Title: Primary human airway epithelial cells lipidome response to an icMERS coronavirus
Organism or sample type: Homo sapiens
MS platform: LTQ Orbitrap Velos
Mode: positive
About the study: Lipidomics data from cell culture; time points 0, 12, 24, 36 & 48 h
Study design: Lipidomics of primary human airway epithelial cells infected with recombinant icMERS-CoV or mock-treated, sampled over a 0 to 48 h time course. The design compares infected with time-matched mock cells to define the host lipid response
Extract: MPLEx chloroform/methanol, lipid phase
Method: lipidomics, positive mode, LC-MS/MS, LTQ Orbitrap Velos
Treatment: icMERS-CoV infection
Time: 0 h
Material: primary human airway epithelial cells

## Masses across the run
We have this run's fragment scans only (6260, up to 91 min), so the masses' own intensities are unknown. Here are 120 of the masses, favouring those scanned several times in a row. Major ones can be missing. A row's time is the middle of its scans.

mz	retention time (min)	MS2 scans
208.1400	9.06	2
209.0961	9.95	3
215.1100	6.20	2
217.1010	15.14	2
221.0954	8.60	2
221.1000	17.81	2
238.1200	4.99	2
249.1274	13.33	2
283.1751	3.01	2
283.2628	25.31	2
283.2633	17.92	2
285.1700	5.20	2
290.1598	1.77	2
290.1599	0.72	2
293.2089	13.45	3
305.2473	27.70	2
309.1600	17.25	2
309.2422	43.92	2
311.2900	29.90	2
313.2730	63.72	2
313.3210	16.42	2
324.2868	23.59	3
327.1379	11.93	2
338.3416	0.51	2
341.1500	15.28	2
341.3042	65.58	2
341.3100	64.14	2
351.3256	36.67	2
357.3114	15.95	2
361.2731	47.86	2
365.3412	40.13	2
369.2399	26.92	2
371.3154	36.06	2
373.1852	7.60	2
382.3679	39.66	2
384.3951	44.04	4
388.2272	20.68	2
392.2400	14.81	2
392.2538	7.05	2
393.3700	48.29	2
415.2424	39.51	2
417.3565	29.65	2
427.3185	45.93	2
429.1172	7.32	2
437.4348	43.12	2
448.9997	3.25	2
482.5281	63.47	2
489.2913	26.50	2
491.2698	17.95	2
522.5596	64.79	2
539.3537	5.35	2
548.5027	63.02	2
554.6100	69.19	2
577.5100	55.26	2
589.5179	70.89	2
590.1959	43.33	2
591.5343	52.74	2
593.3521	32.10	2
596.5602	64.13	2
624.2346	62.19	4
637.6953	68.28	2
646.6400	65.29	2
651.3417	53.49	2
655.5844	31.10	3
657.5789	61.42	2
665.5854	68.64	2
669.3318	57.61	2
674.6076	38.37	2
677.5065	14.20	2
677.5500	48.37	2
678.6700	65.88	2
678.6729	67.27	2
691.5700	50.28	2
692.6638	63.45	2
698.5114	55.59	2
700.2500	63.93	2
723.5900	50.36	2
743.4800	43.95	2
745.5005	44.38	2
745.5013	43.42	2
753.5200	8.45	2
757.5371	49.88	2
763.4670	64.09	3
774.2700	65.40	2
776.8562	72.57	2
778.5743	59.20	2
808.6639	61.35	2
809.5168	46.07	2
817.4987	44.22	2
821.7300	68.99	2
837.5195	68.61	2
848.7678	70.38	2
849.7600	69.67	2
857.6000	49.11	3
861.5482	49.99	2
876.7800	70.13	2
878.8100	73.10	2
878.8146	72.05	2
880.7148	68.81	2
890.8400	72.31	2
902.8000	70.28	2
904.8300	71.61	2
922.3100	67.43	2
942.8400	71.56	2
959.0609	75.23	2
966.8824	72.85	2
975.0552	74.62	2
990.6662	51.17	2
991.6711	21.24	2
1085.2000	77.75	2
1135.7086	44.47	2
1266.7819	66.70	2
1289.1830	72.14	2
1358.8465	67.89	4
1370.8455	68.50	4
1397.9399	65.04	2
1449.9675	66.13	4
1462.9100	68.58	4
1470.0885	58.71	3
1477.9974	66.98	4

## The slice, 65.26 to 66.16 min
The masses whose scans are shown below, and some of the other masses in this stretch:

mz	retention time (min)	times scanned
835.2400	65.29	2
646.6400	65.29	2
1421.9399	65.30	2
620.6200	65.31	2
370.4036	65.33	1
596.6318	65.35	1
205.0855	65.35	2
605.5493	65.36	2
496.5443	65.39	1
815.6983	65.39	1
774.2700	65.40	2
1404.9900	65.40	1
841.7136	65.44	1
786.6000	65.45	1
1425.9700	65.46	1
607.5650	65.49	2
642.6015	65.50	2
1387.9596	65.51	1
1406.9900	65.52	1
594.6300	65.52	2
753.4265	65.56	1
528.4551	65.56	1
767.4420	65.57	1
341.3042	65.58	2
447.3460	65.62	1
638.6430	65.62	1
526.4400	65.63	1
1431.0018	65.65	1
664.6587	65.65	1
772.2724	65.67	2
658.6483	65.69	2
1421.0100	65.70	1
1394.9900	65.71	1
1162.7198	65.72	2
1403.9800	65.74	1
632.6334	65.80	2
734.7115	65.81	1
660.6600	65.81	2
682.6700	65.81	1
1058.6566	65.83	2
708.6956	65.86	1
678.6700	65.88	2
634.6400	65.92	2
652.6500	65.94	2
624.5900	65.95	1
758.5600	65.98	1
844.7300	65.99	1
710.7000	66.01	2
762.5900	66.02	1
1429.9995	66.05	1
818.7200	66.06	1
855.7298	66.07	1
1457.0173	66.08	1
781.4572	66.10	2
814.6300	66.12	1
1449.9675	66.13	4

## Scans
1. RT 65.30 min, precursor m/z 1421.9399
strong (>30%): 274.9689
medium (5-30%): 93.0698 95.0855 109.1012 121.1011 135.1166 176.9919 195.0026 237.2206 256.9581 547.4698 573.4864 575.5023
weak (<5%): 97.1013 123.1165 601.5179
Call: Low-mass fragments fit 135.1166 C10H15+, 121.1011 C9H13+, 109.1012 C8H13+, 95.0855 C7H11+, 93.0698 C7H9+.

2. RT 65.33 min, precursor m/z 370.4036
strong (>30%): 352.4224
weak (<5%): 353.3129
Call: Best ion formula, uncertain: C24H52NO+.

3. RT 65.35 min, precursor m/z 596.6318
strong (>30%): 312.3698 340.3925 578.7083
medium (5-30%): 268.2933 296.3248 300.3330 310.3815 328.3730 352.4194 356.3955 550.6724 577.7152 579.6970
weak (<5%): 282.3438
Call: Best ion formula, uncertain: C39H82NO2+.

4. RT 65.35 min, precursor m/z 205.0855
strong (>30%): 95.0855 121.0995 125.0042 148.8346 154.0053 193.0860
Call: Best ion formula, uncertain: C12H13O3+.

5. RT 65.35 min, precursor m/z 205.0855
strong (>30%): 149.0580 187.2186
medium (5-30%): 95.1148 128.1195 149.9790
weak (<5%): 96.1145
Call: Best ion formula, uncertain: C12H13O3+. A better scan would help confirm this. Some main peaks are unassigned, so the spectrum may be mixed.

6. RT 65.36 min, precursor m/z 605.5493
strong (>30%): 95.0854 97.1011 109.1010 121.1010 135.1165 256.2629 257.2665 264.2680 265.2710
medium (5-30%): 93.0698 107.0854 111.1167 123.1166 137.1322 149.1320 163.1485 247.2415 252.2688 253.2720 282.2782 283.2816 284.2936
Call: C39H73O4+; most likely C39H74O5 as [M+H-H2O]+. No structure assigned.
Peaks:
m/z 93.0698 C7H9+
m/z 95.0854 C7H11+
m/z 97.1011 C7H13+
m/z 107.0854 C8H11+
m/z 109.1010 C8H13+
m/z 111.1167 C8H15+
m/z 121.1010 C9H13+
m/z 123.1166 C9H15+
m/z 135.1165 C10H15+
m/z 137.1322 C10H17+
m/z 149.1320 C11H17+
m/z 163.1485 C12H19+
m/z 247.2415 C18H31+

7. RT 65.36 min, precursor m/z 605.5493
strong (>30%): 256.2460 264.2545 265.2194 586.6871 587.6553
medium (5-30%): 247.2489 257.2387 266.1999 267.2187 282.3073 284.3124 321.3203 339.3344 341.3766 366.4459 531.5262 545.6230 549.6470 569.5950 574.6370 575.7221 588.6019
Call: Composition C39H73O4+; not identified further. A better scan would help confirm this.

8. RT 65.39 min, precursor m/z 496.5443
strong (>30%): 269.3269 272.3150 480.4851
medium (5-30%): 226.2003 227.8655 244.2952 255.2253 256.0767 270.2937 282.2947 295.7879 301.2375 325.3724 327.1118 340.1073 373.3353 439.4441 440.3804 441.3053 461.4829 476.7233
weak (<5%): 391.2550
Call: Best ion formula, uncertain: C33H70NO+. A better scan would help confirm this.

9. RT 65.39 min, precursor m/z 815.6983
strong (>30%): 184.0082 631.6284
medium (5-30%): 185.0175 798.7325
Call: Best ion formula, uncertain: C47H96N2O6P+.

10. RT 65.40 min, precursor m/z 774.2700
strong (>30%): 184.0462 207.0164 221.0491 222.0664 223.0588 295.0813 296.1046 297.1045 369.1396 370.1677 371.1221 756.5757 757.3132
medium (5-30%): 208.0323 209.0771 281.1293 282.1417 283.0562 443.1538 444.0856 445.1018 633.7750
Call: Likely siloxane background ion. A better scan would help confirm this.

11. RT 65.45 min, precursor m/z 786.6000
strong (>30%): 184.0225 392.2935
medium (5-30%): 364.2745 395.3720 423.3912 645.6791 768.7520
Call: Best ion formula, uncertain: C44H85NO8P+. A better scan would help confirm this.

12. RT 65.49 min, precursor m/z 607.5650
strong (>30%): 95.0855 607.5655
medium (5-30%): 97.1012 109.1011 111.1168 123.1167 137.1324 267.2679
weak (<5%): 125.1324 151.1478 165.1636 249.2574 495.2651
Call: Composition C39H75O4+; not identified further. Class: Glycerolipids.
Peaks:
m/z 95.0855 C7H11+
m/z 97.1012 C7H13+
m/z 109.1011 C8H13+
m/z 111.1168 C8H15+
m/z 123.1167 C9H15+
m/z 125.1324 C9H17+
m/z 137.1324 C10H17+
m/z 151.1478 C11H19+
m/z 165.1636 C12H21+
m/z 249.2574 C18H33+
m/z 267.2679 C18H35O+
m/z 607.5655 precursor

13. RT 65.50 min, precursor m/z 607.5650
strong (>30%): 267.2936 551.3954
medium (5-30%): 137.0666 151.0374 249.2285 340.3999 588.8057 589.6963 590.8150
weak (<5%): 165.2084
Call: Composition C39H75O4+; not identified further. A better scan would help confirm this.

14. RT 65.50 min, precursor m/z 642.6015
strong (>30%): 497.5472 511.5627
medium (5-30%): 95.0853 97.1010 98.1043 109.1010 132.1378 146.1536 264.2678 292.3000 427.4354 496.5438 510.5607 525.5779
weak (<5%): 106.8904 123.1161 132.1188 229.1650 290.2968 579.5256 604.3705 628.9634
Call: Best ion formula, uncertain: C39H80NO5+.

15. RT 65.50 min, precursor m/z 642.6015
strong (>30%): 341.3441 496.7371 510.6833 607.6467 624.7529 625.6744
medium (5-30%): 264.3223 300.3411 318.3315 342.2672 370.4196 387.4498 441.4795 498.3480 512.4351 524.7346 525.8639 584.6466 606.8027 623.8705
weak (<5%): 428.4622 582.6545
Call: Best ion formula, uncertain: C39H80NO5+. Some main peaks are unassigned, so the spectrum may be mixed.

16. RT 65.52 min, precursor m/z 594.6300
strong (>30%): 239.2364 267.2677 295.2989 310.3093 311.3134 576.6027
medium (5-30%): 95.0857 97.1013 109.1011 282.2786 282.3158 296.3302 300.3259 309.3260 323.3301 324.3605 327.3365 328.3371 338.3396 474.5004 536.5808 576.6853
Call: Low-mass fragments fit 109.1011 C8H13+, 97.1013 C7H13+, 95.0857 C7H11+.

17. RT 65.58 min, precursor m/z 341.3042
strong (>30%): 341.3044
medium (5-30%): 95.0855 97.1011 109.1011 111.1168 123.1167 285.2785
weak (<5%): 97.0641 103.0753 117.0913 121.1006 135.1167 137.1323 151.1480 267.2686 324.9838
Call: C21H41O3+; most likely C21H40O3 as [M+H]+. No structure assigned.
Peaks:
m/z 95.0855 C7H11+
m/z 97.0641 C6H9O+
m/z 97.1011 C7H13+
m/z 103.0753 C5H11O2+
m/z 109.1011 C8H13+
m/z 111.1168 C8H15+
m/z 117.0913 C6H13O2+
m/z 121.1006 C9H13+
m/z 123.1167 C9H15+
m/z 135.1167 C10H15+
m/z 137.1323 C10H17+
m/z 151.1480 C11H19+
m/z 267.2686 C18H35O+ (C3H6O2 lost)
m/z 285.2785 C18H37O2+ (C3H4O lost)
m/z 341.3044 precursor

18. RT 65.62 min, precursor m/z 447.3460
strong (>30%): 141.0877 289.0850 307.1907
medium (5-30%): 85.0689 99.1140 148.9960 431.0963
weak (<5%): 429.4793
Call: Best ion formula, uncertain: C28H47O4+. A better scan would help confirm this. Some main peaks are unassigned, so the spectrum may be mixed.

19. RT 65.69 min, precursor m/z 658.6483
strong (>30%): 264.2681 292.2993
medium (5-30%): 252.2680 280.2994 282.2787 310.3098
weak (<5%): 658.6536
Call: Level 3: Cer 44:2;O2 | C44H85NO3 | [M+H-H2O]+. Only the total of carbons and double bonds is known.
Peaks:
m/z 252.2680 C17H34N+
m/z 264.2681 C18H34N+
m/z 280.2994 C19H38N+
m/z 282.2787 C18H36NO+
m/z 292.2993 C20H38N+
m/z 310.3098 C20H40NO+
m/z 658.6536 precursor

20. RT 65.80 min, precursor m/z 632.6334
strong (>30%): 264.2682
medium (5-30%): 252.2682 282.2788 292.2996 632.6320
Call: [M+H-H2O]+ of Cer 18:1;O2/24:0, C42H83NO3 (rule-based lipid annotation).
Peaks:
m/z 252.2682 C17H34N+
m/z 264.2682 C18H34N+
m/z 282.2788 C18H36NO+
m/z 292.2996 C20H38N+
m/z 632.6320 precursor

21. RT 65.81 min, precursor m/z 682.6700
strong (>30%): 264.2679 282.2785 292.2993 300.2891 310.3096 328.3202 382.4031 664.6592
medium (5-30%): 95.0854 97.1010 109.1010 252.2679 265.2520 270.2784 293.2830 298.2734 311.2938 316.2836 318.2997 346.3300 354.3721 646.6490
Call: C43H88NO4+; most likely C43H87NO4 as [M+H]+. No structure assigned.
Peaks:
m/z 95.0854 C7H11+
m/z 97.1010 C7H13+
m/z 109.1010 C8H13+
m/z 252.2679 C17H34N+
m/z 264.2679 C18H34N+
m/z 265.2520 C18H33O+
m/z 270.2784 C17H36NO+
m/z 282.2785 C18H36NO+
m/z 292.2993 C20H38N+
m/z 293.2830 C20H37O+
m/z 298.2734 C18H36NO2+
m/z 300.2891 C18H38NO2+
m/z 310.3096 C20H40NO+
m/z 311.2938 C20H39O2+
m/z 316.2836 C18H38NO3+
m/z 318.2997 C18H40NO3+
m/z 328.3202 C20H42NO2+
m/z 346.3300 C20H44NO3+
m/z 354.3721 C23H48NO+
m/z 382.4031 C25H52NO+
m/z 646.6490 C43H84NO2+ (2 H2O lost)
m/z 664.6592 C43H86NO3+ (H2O lost)

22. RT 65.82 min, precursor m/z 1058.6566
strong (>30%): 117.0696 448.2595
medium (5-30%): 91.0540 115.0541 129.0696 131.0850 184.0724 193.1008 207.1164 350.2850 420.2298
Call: Low-mass fragments fit 131.0850 C10H11+, 129.0696 C10H9+, 117.0696 C9H9+, 115.0541 C9H7+, 91.0540 C7H7+.

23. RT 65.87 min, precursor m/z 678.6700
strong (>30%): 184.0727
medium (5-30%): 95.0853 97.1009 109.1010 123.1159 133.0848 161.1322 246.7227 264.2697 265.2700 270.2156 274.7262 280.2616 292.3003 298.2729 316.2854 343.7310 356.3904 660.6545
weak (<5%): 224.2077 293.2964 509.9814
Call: Low-mass fragments fit 161.1322 C12H17+, 123.1159 C9H15+, 109.1010 C8H13+, 97.1009 C7H13+, 95.0853 C7H11+.

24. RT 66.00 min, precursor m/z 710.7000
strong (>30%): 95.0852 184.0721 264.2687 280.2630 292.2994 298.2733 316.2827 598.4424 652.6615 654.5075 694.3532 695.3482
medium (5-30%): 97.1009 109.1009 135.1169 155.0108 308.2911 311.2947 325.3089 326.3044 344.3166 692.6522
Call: Low-mass fragments fit 135.1169 C10H15+, 109.1009 C8H13+, 97.1009 C7H13+, 95.0852 C7H11+.

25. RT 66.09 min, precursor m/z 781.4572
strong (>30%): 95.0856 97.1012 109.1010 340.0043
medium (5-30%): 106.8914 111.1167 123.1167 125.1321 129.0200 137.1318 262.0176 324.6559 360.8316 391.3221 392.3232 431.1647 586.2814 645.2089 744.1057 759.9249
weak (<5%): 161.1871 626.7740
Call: Low-mass fragments fit 137.1318 C10H17+, 125.1321 C9H17+, 123.1167 C9H15+, 111.1167 C8H15+, 109.1010 C8H13+, 97.1012 C7H13+, 95.0856 C7H11+.

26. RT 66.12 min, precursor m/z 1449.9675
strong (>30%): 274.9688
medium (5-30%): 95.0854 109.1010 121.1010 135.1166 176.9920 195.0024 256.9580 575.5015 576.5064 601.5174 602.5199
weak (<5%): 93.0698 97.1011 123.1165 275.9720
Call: Best ion formula, uncertain: C79H144NaO17P2+.
Peaks:
m/z 93.0698 C7H9+
m/z 95.0854 C7H11+
m/z 97.1011 C7H13+
m/z 109.1010 C8H13+
m/z 121.1010 C9H13+
m/z 123.1165 C9H15+
m/z 135.1166 C10H15+
m/z 176.9920 C3H7NaO5P+
m/z 195.0024 C3H9NaO6P+
m/z 256.9580 C3H8NaO8P2+
m/z 274.9688 C3H10NaO9P2+

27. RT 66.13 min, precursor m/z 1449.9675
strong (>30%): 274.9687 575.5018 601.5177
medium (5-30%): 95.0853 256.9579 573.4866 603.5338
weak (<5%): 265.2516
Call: Best ion formula, uncertain: C79H144NaO17P2+.
Peaks:
m/z 95.0853 C7H11+
m/z 256.9579 C3H8NaO8P2+
m/z 274.9687 C3H10NaO9P2+

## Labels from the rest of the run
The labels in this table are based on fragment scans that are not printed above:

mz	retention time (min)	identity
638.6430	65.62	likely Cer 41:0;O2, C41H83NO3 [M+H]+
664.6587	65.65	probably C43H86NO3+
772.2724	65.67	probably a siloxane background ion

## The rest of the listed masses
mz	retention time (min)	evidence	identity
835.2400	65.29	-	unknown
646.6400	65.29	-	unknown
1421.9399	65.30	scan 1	unknown
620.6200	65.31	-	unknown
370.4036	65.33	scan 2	tentatively C24H52NO+
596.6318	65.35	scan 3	tentatively C39H82NO2+
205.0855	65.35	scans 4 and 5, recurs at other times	tentatively C12H13O3+ (perhaps background, or a peak's tail)
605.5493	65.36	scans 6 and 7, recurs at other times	probably C39H74O5 [M+H-H2O]+ (perhaps background, or a peak's tail)
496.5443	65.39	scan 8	tentatively C33H70NO+
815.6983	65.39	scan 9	tentatively C47H96N2O6P+
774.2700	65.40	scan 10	probably a siloxane background ion
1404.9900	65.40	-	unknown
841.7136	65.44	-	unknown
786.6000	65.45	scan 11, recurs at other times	tentatively C44H85NO8P+ (perhaps background, or a peak's tail)
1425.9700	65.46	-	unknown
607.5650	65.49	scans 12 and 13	C39H75O4+
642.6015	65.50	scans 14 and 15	tentatively C39H80NO5+
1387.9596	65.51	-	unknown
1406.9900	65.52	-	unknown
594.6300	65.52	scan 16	unknown
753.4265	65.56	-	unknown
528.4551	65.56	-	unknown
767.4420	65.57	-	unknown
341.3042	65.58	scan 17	probably C21H40O3 [M+H]+
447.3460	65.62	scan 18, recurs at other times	tentatively C28H47O4+ (the spectrum may be mixed) (perhaps background, or a peak's tail)
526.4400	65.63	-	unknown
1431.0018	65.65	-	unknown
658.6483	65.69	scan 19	Cer 44:2;O2, C44H85NO3 [M+H-H2O]+
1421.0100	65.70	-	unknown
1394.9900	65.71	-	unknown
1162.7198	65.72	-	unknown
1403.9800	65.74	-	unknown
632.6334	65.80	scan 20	Cer 18:1;O2/24:0, C42H83NO3 [M+H-H2O]+
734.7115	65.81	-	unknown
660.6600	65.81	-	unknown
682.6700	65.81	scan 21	probably C43H87NO4 [M+H]+
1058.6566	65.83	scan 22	unknown
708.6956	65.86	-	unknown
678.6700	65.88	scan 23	unknown
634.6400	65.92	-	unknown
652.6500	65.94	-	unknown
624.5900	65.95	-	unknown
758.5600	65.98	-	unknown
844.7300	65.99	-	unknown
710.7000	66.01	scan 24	unknown
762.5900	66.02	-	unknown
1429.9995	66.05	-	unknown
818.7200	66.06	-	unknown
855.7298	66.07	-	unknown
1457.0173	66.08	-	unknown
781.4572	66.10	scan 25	unknown
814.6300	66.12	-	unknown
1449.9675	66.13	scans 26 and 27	tentatively C79H144NaO17P2+